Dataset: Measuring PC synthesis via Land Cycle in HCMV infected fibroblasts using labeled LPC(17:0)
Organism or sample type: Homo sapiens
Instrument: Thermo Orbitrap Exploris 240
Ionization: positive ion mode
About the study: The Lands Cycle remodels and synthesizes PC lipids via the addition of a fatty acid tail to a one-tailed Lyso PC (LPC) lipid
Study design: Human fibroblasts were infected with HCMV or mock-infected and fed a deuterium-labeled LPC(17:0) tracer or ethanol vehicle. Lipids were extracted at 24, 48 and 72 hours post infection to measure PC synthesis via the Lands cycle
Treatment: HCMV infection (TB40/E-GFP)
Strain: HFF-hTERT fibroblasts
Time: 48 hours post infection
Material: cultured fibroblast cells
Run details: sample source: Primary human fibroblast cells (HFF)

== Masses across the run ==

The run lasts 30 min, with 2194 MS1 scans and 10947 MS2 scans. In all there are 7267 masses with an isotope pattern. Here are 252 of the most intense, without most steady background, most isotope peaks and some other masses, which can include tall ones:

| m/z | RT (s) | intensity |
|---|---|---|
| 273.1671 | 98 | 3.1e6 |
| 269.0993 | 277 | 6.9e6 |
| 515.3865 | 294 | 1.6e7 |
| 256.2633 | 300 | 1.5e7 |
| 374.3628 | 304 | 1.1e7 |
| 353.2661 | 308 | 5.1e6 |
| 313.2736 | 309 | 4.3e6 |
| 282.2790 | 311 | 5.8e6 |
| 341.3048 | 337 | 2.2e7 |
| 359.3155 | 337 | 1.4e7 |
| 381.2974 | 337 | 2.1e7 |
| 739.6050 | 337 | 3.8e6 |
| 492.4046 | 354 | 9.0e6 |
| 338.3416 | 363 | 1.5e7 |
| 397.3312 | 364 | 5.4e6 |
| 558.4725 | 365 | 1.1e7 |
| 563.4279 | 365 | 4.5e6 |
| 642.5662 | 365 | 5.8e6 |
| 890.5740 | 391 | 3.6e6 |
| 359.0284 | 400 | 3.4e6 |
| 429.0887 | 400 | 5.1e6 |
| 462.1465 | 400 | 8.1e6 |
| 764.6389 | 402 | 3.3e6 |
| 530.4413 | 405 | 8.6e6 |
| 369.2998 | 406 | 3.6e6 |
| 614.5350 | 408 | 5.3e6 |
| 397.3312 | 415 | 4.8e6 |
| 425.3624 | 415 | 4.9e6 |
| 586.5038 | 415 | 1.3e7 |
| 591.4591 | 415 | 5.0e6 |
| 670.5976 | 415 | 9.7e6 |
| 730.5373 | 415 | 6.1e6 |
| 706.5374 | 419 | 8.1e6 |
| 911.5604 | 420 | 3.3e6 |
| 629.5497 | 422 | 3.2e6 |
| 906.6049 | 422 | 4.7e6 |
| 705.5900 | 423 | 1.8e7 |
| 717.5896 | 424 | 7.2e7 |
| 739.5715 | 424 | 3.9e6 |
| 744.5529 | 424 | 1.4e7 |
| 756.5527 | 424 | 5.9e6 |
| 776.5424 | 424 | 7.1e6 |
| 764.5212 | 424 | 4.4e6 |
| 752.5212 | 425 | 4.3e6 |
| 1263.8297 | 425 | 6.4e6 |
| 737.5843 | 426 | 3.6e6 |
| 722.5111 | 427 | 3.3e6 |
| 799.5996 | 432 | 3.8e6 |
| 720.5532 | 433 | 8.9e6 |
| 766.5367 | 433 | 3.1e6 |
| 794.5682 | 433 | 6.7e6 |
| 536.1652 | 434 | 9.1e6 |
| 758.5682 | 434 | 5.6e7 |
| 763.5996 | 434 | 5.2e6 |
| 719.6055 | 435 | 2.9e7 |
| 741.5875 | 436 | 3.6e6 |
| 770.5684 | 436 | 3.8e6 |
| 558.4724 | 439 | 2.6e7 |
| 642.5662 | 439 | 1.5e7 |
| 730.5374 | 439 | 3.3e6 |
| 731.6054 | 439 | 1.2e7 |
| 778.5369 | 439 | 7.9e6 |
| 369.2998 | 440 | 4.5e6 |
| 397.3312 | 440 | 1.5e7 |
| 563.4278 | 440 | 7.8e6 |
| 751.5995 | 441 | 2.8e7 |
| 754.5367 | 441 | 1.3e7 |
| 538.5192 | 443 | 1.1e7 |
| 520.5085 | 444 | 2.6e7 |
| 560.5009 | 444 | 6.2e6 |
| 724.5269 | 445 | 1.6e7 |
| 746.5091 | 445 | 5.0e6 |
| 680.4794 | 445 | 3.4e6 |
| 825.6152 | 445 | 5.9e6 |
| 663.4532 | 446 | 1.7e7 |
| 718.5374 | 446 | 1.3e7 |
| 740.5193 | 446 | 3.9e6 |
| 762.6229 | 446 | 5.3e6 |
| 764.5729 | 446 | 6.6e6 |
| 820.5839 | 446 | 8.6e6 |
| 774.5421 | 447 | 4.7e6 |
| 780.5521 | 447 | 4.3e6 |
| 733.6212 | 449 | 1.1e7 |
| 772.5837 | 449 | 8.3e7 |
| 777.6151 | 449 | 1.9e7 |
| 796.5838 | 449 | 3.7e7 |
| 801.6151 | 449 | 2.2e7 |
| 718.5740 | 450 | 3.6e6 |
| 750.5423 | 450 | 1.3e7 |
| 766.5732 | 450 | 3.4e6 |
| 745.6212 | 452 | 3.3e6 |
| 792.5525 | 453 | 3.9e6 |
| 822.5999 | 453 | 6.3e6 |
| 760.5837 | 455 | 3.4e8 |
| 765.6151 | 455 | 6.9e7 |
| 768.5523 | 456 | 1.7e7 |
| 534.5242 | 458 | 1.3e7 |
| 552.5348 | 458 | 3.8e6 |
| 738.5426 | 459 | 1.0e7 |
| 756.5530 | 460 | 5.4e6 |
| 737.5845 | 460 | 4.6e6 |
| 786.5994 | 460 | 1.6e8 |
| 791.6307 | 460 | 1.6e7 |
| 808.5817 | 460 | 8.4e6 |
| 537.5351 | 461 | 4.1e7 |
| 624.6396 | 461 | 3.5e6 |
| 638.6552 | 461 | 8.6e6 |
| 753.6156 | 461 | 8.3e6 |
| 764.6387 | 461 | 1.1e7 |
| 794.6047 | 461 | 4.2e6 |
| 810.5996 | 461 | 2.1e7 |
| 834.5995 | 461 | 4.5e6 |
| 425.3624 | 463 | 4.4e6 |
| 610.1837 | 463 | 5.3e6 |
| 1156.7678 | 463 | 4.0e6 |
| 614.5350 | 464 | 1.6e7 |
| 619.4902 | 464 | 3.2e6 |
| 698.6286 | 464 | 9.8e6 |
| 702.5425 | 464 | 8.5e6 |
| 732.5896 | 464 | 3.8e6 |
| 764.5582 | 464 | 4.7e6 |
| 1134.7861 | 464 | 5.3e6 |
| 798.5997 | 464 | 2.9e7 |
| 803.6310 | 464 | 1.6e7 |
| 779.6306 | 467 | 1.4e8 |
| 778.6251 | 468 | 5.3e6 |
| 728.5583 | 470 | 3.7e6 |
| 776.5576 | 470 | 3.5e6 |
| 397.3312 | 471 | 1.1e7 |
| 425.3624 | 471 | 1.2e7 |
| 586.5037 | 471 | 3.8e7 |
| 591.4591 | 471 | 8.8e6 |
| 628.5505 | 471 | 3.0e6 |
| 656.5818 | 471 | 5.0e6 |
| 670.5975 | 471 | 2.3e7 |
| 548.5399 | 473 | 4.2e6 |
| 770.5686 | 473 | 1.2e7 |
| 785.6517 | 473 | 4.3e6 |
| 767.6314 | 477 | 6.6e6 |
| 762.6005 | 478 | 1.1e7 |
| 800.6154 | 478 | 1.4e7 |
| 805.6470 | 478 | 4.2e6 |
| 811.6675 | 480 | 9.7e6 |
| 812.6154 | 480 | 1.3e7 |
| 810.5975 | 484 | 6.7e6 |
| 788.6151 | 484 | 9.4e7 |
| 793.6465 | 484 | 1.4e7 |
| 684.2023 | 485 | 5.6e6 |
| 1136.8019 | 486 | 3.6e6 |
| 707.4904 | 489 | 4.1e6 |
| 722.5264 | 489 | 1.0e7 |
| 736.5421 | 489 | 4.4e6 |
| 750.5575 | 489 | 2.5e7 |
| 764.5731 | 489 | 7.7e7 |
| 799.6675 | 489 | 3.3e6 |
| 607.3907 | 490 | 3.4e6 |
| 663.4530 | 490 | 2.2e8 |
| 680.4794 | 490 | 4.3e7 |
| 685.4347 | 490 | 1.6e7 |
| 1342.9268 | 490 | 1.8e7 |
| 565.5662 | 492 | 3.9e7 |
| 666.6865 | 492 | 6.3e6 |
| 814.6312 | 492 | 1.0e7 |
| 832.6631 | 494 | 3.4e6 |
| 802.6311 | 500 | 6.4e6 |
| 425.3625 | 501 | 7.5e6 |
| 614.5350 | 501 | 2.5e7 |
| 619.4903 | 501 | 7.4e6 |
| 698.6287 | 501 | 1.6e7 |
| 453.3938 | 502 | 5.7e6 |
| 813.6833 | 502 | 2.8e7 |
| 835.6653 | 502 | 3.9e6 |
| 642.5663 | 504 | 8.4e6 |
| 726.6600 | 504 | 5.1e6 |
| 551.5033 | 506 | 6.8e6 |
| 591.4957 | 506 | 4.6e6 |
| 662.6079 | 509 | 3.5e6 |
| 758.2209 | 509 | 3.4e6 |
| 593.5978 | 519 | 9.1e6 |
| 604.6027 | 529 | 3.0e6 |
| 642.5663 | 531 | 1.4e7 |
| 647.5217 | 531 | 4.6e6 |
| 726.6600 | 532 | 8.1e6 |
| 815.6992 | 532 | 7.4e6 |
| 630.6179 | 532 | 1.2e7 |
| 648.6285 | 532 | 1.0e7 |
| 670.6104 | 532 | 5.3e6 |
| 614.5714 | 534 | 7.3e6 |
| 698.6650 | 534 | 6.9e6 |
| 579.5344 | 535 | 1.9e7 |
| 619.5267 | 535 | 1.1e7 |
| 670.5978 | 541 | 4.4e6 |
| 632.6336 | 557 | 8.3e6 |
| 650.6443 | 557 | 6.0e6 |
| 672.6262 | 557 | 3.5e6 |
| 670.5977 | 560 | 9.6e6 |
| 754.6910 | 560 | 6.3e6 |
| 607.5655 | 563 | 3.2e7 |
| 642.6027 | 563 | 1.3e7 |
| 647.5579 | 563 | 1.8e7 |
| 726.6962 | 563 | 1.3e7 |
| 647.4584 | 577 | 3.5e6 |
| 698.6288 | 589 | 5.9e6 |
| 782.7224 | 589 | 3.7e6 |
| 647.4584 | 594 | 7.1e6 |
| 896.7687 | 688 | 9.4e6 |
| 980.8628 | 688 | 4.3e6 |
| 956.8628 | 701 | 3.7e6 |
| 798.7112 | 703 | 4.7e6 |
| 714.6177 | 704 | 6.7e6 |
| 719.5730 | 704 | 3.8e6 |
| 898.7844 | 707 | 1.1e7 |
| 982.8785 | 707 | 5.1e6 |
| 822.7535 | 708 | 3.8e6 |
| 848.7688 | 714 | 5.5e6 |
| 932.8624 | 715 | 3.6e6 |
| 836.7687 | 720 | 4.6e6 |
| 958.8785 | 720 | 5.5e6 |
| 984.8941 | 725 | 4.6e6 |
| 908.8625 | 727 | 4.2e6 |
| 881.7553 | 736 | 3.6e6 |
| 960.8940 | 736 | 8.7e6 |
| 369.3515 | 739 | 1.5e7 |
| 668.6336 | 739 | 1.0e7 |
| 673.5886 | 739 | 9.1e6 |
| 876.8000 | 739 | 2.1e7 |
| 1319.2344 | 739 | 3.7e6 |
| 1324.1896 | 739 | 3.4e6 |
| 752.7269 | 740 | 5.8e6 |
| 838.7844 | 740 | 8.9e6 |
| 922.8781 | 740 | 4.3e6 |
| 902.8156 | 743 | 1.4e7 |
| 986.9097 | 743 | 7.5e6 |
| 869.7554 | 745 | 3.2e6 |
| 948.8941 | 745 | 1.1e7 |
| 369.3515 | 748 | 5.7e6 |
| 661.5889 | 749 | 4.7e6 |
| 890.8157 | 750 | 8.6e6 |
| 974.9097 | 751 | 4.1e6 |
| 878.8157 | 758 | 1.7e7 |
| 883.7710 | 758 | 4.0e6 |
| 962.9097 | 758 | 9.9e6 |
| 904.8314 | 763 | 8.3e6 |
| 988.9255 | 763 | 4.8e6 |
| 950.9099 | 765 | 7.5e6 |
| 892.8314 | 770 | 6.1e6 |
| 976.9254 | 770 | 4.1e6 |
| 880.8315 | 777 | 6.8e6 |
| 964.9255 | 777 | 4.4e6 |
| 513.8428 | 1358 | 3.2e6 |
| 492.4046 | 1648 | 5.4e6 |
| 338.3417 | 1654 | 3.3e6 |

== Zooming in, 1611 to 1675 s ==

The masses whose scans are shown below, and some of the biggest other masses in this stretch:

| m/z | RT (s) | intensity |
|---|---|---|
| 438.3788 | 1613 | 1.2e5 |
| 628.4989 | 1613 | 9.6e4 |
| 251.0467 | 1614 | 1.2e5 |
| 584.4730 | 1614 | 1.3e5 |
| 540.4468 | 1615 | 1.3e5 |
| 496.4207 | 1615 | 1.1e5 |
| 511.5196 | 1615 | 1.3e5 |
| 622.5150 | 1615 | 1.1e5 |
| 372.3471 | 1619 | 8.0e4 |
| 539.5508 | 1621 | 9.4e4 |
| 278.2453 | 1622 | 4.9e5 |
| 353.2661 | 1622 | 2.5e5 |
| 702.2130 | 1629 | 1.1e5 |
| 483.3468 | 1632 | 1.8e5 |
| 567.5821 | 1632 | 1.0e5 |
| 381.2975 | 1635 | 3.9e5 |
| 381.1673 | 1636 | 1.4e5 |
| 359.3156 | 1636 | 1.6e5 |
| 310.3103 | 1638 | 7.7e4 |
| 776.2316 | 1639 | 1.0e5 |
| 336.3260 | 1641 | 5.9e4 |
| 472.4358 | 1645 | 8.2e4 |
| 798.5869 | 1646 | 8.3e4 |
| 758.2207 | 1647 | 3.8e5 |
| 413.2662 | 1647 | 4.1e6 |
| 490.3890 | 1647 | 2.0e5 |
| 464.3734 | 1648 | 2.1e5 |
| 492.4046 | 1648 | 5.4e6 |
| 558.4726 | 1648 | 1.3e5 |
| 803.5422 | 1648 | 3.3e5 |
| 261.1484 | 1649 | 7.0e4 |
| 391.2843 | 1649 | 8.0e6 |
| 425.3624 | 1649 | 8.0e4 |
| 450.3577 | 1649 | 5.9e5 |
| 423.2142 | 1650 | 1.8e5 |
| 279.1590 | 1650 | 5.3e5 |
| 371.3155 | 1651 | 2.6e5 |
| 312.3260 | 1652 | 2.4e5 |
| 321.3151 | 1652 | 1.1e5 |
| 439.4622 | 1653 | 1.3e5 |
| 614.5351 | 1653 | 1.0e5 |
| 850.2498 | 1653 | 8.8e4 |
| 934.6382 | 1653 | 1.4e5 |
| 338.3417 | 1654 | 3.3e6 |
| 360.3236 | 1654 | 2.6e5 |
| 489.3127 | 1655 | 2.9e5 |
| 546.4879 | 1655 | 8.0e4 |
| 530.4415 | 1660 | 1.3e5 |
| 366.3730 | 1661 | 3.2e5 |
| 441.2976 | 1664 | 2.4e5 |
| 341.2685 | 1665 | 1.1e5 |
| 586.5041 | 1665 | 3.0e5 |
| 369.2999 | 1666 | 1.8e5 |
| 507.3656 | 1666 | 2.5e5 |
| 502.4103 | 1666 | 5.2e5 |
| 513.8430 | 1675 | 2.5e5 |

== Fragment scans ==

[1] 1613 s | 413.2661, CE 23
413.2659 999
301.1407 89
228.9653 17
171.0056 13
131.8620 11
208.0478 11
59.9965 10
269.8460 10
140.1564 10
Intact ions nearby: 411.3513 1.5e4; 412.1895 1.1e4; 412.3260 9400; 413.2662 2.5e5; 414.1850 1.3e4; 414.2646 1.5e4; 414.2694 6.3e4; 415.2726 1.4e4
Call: [M+Na]+ of C24H38O4; a weak lead is Dioctyl Phthalate, CCCCCCCCOC(=O)c1ccccc1C(=O)OCCCCCCCC or something close to it. (p = 0.52). Likely class: Benzene and substituted derivatives.
Assigned peaks: m/z 301.1407 C16H22NaO4+; m/z 413.2659 C24H38NaO4+ precursor

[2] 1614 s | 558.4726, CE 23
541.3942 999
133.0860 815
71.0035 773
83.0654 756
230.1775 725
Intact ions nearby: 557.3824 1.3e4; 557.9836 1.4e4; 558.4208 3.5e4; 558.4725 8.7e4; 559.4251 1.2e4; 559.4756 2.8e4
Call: Tentative composition C32H64NO6+. A better scan would help confirm this. Some main peaks are unassigned, so the spectrum may be mixed.

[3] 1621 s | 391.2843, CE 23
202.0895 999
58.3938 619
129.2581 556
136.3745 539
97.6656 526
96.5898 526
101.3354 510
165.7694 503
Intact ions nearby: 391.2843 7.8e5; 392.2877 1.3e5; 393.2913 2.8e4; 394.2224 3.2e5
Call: Comes out with scan 1, and the two masses fit one molecule, C24H38O4, as [M+Na]+ there and [M+H]+ here. So this ion is probably C24H39O4+.

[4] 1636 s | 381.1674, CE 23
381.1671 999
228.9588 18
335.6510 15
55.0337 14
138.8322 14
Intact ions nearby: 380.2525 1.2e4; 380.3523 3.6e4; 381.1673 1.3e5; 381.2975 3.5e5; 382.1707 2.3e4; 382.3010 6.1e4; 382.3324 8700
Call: Tentative composition C21H26NaO5+. This ion alone may not settle the call. The spectrum may be mixed.

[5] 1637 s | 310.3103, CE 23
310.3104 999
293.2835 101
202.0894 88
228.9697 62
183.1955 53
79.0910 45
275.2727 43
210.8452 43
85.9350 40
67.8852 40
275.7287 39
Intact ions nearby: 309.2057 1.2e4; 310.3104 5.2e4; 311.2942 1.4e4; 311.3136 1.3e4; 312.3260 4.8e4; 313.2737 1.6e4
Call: Tentative composition C20H40NO+.

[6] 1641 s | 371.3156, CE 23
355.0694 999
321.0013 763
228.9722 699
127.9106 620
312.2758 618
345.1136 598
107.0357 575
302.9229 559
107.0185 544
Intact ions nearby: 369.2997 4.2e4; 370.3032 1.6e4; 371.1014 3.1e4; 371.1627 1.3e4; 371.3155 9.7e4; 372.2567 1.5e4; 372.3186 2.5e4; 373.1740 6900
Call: Likely siloxane background ion. A better scan would help confirm this. (p = 0.93)

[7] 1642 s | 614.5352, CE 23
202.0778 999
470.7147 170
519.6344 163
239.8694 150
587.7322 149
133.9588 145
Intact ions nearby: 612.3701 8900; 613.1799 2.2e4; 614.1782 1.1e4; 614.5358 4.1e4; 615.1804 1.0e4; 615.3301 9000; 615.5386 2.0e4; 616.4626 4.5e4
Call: Tentative composition C36H72NO6+. A better scan would help confirm this.

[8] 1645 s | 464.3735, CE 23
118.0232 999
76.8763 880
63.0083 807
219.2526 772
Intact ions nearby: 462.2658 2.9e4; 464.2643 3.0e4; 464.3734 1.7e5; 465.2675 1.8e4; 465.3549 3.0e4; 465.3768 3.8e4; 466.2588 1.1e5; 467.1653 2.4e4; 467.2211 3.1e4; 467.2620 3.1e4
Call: Tentative composition C28H50NO4+. Some main peaks are unassigned, so the spectrum may be mixed.

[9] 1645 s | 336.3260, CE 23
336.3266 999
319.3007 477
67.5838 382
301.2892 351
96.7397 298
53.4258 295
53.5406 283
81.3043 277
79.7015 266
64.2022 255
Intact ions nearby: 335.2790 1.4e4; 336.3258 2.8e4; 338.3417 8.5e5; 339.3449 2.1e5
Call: Composition C22H42NO+; not identified further. A better scan would help confirm this. Some main peaks are unassigned, so the spectrum may be mixed.

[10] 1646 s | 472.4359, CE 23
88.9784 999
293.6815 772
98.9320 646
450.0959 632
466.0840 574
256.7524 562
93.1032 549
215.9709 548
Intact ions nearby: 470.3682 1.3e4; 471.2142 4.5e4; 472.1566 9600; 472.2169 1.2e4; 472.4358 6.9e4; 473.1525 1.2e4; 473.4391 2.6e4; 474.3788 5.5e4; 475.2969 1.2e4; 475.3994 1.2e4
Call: Tentative composition C28H58NO4+. A better scan would help confirm this.

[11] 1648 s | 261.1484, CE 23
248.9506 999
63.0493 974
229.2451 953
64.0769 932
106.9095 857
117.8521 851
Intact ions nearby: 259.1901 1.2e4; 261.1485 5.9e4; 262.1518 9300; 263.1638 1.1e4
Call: Tentative composition C16H21O3+. This ion alone may not settle the call.

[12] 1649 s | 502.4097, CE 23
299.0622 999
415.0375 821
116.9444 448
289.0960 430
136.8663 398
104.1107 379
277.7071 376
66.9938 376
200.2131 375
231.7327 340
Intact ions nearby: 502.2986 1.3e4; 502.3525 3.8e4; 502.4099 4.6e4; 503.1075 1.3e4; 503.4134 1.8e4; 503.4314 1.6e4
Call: Likely siloxane background ion. A better scan would help confirm this. (p = 0.93) The spectrum may be mixed.

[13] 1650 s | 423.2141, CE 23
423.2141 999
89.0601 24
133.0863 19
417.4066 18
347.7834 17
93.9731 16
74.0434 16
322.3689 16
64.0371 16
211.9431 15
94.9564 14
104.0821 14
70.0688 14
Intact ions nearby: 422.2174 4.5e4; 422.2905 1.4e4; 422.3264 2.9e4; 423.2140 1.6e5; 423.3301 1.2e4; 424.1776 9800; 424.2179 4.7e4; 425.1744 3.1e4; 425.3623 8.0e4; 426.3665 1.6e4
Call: Tentative composition C24H32NaO5+. This ion alone may not settle the call.

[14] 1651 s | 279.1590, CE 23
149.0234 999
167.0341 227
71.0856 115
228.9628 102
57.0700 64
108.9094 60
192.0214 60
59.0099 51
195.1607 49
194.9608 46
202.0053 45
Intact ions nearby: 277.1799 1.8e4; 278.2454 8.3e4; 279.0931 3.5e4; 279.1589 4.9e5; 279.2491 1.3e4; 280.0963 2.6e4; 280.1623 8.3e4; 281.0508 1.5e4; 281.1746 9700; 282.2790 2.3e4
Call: [M+H]+ of C16H22O4; a weak lead is MEHP, CCCCC(CC)COC(=O)c1ccccc1C(=O)O or something close to it. (p = 0.65). Likely class: Benzene and substituted derivatives.
Ranked candidates for C16H22O4 [M+H]+: MEHP, CCCCC(CC)COC(=O)c1ccccc1C(=O)O (33%); Octyl hydrogen phthalate, CCCCCCCCOC(=O)c1ccccc1C(=O)O (4%); other (63%)
Assigned peaks: m/z 57.0700 C4H9+; m/z 71.0856 C5H11+; m/z 149.0234 C8H5O3+; m/z 167.0341 C8H7O4+

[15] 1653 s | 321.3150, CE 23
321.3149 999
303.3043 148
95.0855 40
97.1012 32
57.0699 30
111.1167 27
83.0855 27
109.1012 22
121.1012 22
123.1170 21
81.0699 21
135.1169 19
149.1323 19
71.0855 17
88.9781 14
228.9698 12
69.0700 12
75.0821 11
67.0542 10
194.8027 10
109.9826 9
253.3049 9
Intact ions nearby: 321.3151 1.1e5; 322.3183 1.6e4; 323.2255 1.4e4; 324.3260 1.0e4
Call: Composition C22H41O+; not identified further. (p = 0.99).
Assigned peaks: m/z 57.0699 C4H9+; m/z 67.0542 C5H7+; m/z 69.0700 C5H9+; m/z 71.0855 C5H11+; m/z 81.0699 C6H9+; m/z 83.0855 C6H11+; m/z 95.0855 C7H11+; m/z 97.1012 C7H13+; m/z 109.1012 C8H13+; m/z 111.1167 C8H15+; m/z 121.1012 C9H13+; m/z 123.1170 C9H15+; m/z 135.1169 C10H15+; m/z 149.1323 C11H17+; m/z 303.3043 C22H39+ loss of H2O; m/z 321.3149 C22H41O+ precursor

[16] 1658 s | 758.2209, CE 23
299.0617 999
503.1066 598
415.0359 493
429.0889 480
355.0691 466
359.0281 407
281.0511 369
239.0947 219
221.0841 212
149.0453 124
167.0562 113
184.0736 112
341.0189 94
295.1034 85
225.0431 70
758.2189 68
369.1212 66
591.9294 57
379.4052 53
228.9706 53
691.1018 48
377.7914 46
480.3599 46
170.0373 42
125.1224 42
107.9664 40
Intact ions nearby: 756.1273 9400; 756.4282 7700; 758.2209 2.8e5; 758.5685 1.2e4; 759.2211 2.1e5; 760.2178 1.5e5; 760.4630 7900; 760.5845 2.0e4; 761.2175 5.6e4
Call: Unassigned.

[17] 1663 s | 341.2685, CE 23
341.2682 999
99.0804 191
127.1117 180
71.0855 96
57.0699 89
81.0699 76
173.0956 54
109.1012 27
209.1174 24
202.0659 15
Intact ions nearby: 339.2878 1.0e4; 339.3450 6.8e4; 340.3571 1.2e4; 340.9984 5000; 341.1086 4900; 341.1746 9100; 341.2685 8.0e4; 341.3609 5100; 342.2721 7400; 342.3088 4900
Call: Composition C20H37O4+; not identified further. (p = 0.98).
Assigned peaks: m/z 57.0699 C4H9+; m/z 71.0855 C5H11+; m/z 81.0699 C6H9+; m/z 99.0804 C6H11O+; m/z 109.1012 C8H13+; m/z 127.1117 C8H15O+; m/z 173.0956 C12H13O+; m/z 341.2682 C20H37O4+ precursor

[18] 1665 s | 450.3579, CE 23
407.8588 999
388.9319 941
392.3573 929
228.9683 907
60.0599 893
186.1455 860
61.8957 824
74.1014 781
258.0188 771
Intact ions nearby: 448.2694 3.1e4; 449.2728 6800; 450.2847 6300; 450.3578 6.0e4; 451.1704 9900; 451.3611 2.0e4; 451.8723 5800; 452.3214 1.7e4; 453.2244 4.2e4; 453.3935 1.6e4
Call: Tentative composition C27H48NO4+. A better scan would help confirm this. Some main peaks are unassigned, so the spectrum may be mixed.

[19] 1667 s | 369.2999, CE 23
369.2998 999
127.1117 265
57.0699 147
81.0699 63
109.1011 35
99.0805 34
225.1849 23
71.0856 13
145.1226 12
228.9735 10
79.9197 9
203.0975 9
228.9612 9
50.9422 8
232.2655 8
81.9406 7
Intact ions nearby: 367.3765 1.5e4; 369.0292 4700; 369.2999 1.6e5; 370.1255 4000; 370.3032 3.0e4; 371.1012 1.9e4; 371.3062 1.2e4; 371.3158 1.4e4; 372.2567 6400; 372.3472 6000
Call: Tentative composition C22H41O4+.
Assigned peaks: m/z 57.0699 C4H9+; m/z 71.0856 C5H11+; m/z 81.0699 C6H9+; m/z 99.0805 C6H11O+; m/z 109.1011 C8H13+; m/z 127.1117 C8H15O+; m/z 145.1226 C8H17O2+; m/z 225.1849 C14H25O2+; m/z 369.2998 C22H41O4+ precursor

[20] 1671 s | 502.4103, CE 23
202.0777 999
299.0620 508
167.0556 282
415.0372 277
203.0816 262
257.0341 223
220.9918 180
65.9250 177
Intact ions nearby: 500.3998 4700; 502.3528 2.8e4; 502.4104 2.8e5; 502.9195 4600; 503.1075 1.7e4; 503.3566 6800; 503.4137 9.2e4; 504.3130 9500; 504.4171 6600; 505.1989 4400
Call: Likely siloxane background ion. (p = 0.95)

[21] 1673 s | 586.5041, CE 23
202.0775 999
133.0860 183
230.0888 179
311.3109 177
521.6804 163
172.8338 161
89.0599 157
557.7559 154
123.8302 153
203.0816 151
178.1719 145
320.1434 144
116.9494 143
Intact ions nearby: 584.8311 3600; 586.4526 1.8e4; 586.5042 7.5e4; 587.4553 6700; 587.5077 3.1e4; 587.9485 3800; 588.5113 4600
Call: Unknown.

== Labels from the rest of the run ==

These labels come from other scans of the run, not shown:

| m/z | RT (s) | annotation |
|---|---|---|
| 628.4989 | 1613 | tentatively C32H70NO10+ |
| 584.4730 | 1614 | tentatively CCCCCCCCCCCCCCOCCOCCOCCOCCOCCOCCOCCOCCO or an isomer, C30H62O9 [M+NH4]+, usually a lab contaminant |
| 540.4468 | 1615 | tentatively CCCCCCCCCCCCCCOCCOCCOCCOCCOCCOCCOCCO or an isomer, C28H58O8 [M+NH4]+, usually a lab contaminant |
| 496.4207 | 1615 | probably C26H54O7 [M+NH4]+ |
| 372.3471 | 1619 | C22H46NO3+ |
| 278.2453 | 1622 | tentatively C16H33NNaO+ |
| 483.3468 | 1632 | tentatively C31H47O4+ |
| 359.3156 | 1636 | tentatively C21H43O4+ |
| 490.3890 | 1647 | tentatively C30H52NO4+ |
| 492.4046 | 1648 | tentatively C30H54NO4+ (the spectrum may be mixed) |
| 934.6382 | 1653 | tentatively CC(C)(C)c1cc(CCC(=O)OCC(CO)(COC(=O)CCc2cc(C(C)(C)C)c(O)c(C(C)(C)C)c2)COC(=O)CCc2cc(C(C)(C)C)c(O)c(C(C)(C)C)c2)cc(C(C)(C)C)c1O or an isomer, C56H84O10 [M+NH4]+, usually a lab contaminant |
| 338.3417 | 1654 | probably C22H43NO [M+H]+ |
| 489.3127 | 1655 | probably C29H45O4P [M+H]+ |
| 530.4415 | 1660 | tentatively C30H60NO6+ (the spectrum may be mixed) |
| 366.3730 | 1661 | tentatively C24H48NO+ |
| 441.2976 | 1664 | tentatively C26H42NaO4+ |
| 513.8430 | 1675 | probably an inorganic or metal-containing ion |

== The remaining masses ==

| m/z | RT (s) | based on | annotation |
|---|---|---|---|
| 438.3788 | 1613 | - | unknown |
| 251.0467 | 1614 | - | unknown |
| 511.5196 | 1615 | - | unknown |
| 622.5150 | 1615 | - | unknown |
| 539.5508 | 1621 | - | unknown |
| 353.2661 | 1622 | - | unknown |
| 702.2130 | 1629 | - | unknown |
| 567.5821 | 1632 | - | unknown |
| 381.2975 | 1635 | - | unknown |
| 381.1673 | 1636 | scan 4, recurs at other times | tentatively C21H26NaO5+ (the spectrum may be mixed) (perhaps background, or a peak's tail) |
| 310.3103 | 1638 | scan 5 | tentatively C20H40NO+ |
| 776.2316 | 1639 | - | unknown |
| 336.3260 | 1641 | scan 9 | probably C22H42NO+ (the spectrum may be mixed) |
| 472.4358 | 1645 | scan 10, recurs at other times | tentatively C28H58NO4+ (perhaps background, or a peak's tail) |
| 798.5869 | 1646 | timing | probably [2M+NH4]+ of the molecule that gives 413.2662 (tentatively Dioctyl Phthalate or an isomer), usually a lab contaminant |
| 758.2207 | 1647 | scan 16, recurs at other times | unknown (perhaps background, or a peak's tail) |
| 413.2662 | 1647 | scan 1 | tentatively Dioctyl Phthalate or an isomer, C24H38O4 [M+Na]+, usually a lab contaminant |
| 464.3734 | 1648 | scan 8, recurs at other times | tentatively C28H50NO4+ (the spectrum may be mixed) (perhaps background, or a peak's tail) |
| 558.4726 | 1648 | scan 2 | tentatively C32H64NO6+ (the spectrum may be mixed) |
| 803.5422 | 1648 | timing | probably [2M+Na]+ of the molecule that gives 413.2662 (tentatively Dioctyl Phthalate or an isomer), usually a lab contaminant |
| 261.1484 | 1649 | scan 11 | tentatively C16H21O3+ |
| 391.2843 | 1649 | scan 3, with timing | probably [M+H]+ of the molecule that gives 413.2662 (tentatively Dioctyl Phthalate or an isomer), usually a lab contaminant |
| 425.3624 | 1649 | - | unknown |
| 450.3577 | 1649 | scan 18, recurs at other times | tentatively C27H48NO4+ (the spectrum may be mixed) (perhaps background, or a peak's tail) |
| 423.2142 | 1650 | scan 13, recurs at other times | tentatively C24H32NaO5+ (perhaps background, or a peak's tail) |
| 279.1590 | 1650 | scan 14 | tentatively MEHP or an isomer, C16H22O4 [M+H]+, usually a lab contaminant |
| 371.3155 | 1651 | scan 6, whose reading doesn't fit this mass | unknown |
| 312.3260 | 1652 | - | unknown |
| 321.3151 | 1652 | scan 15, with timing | probably [M+H-NH3]+ of the molecule that gives 338.3417 (C22H43NO) |
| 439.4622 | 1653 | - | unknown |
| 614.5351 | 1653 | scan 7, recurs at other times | tentatively C36H72NO6+ (perhaps background, or a peak's tail) |
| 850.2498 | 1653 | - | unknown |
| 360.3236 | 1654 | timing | probably [M+Na]+ of the molecule that gives 338.3417 (C22H43NO) |
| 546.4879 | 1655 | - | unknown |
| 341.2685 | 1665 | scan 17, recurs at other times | C20H37O4+ (perhaps background, or a peak's tail) |
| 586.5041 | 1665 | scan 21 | unknown |
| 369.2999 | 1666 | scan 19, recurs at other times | tentatively C22H41O4+ (perhaps background, or a peak's tail) |
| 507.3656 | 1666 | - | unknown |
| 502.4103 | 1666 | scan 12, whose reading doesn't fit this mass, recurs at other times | unknown (perhaps background, or a peak's tail) |

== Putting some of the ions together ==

- At 1647 s, 4 masses probably come from one molecule, tentatively Dioctyl Phthalate or an isomer (C24H38O4), usually a lab contaminant: 413.2662 [M+Na]+, 391.2843 [M+H]+, 803.5422 [2M+Na]+ and 798.5869 [2M+NH4]+.
- At 1654 s, 3 masses probably come from one molecule, C22H43NO: 338.3417 [M+H]+, 360.3236 [M+Na]+ and 321.3151 [M+H-NH3]+.